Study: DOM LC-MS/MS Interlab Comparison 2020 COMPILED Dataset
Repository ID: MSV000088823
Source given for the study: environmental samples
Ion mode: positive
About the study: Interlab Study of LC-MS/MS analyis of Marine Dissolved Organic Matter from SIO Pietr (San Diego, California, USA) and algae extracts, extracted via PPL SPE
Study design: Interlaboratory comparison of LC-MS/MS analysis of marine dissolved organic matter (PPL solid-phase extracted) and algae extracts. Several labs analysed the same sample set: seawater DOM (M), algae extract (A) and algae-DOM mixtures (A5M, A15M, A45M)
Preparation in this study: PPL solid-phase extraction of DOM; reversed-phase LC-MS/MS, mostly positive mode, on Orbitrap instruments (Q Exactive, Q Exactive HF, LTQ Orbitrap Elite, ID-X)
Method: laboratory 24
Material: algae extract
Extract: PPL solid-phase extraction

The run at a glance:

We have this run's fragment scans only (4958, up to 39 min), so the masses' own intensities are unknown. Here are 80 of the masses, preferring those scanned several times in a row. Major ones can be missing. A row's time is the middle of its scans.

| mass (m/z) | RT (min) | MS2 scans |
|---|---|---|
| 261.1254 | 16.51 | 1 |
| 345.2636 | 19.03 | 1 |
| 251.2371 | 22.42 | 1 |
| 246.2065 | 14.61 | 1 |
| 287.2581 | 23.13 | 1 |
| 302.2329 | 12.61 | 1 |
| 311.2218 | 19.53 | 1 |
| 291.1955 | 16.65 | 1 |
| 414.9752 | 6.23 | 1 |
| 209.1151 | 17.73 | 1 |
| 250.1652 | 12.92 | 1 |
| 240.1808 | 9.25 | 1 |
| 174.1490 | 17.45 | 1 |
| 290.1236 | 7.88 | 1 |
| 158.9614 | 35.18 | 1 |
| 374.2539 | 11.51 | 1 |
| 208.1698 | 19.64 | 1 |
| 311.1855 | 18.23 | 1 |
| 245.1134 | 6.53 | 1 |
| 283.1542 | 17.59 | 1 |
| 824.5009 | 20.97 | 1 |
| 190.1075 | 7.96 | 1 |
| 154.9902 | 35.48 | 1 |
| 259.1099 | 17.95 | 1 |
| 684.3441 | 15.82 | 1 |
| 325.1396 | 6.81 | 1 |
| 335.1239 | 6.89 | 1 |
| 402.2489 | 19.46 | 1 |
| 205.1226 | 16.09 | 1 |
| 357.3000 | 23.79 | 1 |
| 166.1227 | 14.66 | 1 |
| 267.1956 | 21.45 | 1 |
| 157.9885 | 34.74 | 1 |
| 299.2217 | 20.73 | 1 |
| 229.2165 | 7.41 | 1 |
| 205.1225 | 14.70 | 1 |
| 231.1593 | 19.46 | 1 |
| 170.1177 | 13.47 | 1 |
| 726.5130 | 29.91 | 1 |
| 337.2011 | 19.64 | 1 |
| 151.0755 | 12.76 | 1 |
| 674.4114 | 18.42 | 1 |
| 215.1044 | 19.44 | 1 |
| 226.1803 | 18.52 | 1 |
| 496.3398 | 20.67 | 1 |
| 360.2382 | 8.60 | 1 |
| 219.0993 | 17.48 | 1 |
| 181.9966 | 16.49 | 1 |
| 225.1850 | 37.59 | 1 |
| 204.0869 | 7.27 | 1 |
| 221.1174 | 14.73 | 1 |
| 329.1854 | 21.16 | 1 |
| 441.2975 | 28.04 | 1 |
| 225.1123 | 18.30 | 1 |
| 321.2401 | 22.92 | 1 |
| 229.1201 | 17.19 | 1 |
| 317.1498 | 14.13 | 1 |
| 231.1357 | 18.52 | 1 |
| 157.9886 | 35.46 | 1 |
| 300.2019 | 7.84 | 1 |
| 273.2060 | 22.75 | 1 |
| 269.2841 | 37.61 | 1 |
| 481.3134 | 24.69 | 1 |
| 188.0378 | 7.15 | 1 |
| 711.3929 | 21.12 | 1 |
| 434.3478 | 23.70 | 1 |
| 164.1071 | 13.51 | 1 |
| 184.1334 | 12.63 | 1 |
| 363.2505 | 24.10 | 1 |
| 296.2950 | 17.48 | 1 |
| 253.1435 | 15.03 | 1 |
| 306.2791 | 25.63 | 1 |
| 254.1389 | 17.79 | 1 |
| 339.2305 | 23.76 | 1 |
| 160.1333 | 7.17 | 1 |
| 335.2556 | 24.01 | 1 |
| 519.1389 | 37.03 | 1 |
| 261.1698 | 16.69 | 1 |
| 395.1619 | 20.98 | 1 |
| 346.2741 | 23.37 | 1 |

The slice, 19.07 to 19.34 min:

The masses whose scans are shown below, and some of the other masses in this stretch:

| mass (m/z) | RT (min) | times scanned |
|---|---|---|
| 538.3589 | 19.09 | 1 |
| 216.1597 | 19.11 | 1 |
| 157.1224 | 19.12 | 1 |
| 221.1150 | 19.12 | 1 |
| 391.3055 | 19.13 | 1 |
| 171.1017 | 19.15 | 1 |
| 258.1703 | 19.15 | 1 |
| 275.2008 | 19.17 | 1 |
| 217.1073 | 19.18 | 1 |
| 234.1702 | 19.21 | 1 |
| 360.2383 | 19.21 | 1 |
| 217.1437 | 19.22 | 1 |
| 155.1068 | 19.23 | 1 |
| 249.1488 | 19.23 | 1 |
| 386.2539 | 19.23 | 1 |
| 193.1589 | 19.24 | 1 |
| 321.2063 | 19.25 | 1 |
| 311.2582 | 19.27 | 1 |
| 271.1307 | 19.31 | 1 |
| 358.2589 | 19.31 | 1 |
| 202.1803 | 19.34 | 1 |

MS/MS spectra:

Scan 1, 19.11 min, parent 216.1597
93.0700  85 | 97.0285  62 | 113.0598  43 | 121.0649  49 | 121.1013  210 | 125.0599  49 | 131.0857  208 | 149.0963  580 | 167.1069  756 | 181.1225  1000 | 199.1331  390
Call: Fragment formulas: 181.1225 C11H17O2+, 167.1069 C10H15O2+. Ion C11H22NO3+, likely [M+NH4]+ of C11H18O3; structure open.

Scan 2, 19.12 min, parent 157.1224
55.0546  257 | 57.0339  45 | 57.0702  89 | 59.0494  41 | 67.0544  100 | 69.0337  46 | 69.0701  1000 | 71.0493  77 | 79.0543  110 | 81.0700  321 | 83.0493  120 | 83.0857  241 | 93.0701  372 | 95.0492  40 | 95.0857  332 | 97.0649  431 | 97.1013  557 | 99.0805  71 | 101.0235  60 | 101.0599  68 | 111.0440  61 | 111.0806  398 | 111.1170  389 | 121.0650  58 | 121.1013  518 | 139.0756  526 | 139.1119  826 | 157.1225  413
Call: Ion C9H17O2+, likely [M+H]+ of C9H16O2; structure open. Class: Lactones.
Chance of each structure for C9H16O2 [M+H]+:
Hept-trans-2-en-1-yl acetate, CCCCC=CCOC(C)=O 3%
hex-2-en-1-yl propanoate, CCCC=CCOC(=O)CC 3%
Delta-nonalactone, CCCCC1CCCC(=O)O1 3%
Allyl hexanoate, C=CCOC(=O)CCCCC 3%
none of these 88%

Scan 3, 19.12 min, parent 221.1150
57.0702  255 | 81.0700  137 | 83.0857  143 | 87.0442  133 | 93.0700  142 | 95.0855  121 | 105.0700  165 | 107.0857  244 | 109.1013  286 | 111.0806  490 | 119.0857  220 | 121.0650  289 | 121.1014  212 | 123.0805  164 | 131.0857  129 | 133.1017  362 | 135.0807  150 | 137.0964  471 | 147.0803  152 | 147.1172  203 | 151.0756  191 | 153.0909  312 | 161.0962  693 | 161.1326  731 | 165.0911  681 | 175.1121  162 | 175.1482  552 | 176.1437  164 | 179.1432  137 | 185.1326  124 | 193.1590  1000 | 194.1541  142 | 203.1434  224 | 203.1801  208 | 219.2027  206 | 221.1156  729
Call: Tentative composition C11H18NaO3+.

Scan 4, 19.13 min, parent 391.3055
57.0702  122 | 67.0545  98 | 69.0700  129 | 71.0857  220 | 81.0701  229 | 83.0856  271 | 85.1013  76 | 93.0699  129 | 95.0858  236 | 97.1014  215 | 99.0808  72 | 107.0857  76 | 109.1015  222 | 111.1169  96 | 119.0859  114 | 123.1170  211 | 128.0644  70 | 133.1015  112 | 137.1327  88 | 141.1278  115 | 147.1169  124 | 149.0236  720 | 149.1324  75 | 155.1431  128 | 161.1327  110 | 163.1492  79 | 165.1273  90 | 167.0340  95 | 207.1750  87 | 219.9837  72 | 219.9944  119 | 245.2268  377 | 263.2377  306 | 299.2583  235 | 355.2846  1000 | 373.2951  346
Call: Ion C21H43O6+, likely [M+H]+ of C21H42O6; structure open.

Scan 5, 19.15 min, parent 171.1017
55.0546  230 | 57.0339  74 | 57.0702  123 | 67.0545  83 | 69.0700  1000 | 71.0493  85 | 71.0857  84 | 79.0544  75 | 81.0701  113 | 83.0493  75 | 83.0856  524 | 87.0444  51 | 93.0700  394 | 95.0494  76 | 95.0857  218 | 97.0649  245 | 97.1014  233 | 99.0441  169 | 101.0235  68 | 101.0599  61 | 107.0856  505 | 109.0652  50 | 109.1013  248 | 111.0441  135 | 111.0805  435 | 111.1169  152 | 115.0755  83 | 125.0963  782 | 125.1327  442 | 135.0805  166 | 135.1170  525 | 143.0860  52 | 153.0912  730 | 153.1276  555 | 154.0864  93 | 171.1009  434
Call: Fragments: 153.0912 C9H13O2+, 125.0963 C8H13O+, 83.0856 C6H11+, 69.0700 C5H9+. Ion C9H15O3+, likely [M+H]+ of C9H14O3; structure open.
Chance of each structure for C9H14O3 [M+H]+:
4-hydroxybut-2-enyl 2-methylbut-2-enoate, CC=C(C)C(=O)OCC=CCO 10%
Myrotheciumone A, CC1C2CC(=O)OC2CC1(C)O 5%
none of these 85%

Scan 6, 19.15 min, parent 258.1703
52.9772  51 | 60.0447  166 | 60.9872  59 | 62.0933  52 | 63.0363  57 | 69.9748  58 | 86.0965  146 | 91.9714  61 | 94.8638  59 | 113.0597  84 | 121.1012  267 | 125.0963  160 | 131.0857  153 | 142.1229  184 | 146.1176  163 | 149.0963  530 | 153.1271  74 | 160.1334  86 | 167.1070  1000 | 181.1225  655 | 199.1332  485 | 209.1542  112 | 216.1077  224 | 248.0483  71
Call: Peaks explained: 199.1332 C11H19O3+, 181.1225 C11H17O2+, 167.1070 C10H15O2+, 149.0963 C10H13O+, 131.0857 C10H11+, 125.0963 C8H13O+. Tentative composition C13H24NO4+.

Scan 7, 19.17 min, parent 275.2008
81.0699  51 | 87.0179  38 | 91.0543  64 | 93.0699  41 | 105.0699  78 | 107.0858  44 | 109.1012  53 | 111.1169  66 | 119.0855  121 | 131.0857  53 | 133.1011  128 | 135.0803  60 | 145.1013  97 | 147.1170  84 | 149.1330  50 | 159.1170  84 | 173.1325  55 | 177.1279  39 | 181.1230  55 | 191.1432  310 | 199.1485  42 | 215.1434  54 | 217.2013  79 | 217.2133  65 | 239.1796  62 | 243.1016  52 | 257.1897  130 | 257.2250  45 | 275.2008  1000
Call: Composition C18H27O2+; not identified further.

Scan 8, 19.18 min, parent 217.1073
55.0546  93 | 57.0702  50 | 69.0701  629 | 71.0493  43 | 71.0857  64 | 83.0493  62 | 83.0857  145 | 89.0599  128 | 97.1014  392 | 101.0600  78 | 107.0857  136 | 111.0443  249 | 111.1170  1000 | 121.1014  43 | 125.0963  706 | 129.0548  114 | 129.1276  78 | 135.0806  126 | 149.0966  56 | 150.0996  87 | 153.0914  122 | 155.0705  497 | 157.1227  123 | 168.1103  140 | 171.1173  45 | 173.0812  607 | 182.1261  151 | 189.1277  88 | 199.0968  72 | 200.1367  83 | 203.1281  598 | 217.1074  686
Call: Fragments: 173.0812 C8H13O4+, 125.0963 C8H13O+, 111.1170 C8H15+, 69.0701 C5H9+. Composition C10H17O5+; not identified further.

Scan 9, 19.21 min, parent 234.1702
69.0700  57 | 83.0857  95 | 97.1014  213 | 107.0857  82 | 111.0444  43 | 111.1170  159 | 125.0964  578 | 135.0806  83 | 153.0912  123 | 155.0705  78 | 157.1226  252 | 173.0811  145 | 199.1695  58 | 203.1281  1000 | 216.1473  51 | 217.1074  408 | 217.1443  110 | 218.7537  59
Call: Fragment formulas: 203.1281 C10H19O4+, 157.1226 C9H17O2+, 153.0912 C9H13O2+, 125.0964 C8H13O+, 111.1170 C8H15+, 97.1014 C7H13+. Ion C11H24NO4+, likely [M+NH4]+ of C11H20O4; structure open.
Chance of each structure for C11H20O4 [M+NH4]+:
Dimethyl azelate, COC(=O)CCCCCCCC(=O)OC 6%
dimethyl 2-hexylpropanedioate, CCCCCCC(C(=O)OC)C(=O)OC 5%
dimethyl 2-(4-methylpentyl)propanedioate, COC(=O)C(CCCC(C)C)C(=O)OC 4%
10-Methoxy-10-oxodecanoic acid, COC(=O)CCCCCCCCC(=O)O 3%
none of these 82%

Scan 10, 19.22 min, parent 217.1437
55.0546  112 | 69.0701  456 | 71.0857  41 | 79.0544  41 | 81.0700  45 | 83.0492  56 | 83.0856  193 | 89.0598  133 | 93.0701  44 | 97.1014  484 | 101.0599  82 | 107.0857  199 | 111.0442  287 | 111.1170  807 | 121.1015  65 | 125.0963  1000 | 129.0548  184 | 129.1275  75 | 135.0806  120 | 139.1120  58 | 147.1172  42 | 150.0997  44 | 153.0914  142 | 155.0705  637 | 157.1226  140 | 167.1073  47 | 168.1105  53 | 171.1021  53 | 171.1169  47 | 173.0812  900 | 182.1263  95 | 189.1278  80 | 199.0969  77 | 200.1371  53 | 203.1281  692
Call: Ion C11H21O4+, likely [M+H]+ of C11H20O4; structure open.

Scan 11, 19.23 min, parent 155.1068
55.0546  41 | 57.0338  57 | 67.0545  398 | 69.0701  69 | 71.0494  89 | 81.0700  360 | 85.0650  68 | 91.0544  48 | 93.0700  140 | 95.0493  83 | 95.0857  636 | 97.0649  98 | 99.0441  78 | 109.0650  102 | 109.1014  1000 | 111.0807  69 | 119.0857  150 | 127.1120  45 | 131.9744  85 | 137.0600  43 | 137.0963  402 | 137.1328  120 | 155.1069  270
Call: Composition C9H15O2+; not identified further.

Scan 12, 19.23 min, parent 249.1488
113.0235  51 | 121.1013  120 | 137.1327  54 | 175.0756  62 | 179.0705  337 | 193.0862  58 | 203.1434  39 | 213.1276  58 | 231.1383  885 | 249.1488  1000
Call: Ion C15H21O3+, likely [M+H]+ of C15H20O3; structure open.

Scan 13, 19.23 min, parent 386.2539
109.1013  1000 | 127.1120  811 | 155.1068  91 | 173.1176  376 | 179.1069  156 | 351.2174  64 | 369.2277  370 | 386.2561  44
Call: Ion C20H36NO6+, likely [M+NH4]+ of C20H32O6; structure open.

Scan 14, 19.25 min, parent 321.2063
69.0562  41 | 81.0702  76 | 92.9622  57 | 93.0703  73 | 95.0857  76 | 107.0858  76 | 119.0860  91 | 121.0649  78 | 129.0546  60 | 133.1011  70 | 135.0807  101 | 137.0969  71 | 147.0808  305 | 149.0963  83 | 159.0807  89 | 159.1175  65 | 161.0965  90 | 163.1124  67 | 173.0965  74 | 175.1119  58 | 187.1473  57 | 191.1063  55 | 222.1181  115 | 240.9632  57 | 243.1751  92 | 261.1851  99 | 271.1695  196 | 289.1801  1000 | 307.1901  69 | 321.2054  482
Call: Assigned ions: 289.1801 C18H25O3+, 271.1695 C18H23O2+, 147.0808 C10H11O+. Ion C19H29O4+, likely [M+H]+ of C19H28O4; structure open.

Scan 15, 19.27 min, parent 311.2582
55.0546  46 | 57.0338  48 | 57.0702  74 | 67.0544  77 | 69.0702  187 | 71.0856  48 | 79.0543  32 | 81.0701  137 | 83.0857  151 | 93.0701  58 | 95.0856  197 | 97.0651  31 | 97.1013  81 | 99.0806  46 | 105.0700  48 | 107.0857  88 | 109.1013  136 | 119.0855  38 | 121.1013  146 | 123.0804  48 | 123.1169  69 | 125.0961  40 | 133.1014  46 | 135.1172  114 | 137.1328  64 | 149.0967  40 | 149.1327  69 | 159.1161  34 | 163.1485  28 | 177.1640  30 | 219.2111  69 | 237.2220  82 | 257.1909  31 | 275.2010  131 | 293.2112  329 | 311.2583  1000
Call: Composition C19H35O3+; not identified further.

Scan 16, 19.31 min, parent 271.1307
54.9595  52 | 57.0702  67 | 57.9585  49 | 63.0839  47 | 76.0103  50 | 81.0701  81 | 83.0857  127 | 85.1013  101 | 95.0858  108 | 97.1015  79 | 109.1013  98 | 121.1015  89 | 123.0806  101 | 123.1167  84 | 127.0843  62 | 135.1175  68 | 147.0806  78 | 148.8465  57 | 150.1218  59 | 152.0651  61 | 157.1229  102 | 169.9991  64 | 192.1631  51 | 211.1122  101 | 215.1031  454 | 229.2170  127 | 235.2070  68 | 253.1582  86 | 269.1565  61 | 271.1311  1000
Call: Elutes with scan 12, and the two masses fit one molecule, C15H20O3, as [M+H]+ there and [M+Na]+ here. That would make the ion C15H20NaO3+.

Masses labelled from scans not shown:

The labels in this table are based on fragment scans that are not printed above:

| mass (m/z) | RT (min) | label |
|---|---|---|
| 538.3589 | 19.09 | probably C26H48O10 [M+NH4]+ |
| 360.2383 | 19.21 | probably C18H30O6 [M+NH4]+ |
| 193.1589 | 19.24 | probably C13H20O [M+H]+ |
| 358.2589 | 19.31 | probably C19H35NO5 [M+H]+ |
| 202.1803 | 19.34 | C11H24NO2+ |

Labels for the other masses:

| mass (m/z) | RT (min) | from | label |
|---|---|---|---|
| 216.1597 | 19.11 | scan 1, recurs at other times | probably C11H18O3 [M+NH4]+ (perhaps background, or a peak's tail) |
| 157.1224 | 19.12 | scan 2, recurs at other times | probably C9H16O2 [M+H]+ (perhaps background, or a peak's tail) |
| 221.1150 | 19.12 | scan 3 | tentatively C11H18NaO3+ |
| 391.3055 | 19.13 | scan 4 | probably C21H42O6 [M+H]+ |
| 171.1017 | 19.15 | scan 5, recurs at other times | probably C9H14O3 [M+H]+ (perhaps background, or a peak's tail) |
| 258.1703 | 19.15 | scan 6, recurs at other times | tentatively C13H24NO4+ (perhaps background, or a peak's tail) |
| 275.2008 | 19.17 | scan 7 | C18H27O2+ |
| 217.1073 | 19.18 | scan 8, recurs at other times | C10H17O5+ (perhaps background, or a peak's tail) |
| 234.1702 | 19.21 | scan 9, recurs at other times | probably C11H20O4 [M+NH4]+ (perhaps background, or a peak's tail) |
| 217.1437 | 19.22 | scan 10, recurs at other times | probably C11H20O4 [M+H]+ (perhaps background, or a peak's tail) |
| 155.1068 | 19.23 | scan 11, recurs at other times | C9H15O2+ (perhaps background, or a peak's tail) |
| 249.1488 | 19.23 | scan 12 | probably C15H20O3 [M+H]+ |
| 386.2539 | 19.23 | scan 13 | probably C20H32O6 [M+NH4]+ |
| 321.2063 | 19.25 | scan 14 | probably C19H28O4 [M+H]+ |
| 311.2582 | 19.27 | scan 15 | C19H35O3+ |
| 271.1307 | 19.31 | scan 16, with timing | probably [M+Na]+ of the molecule that gives 249.1488 (C15H20O3) |

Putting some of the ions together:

- At 19.23 min, 2 masses probably come from one molecule, C15H20O3: 249.1488 [M+H]+ and 271.1307 [M+Na]+.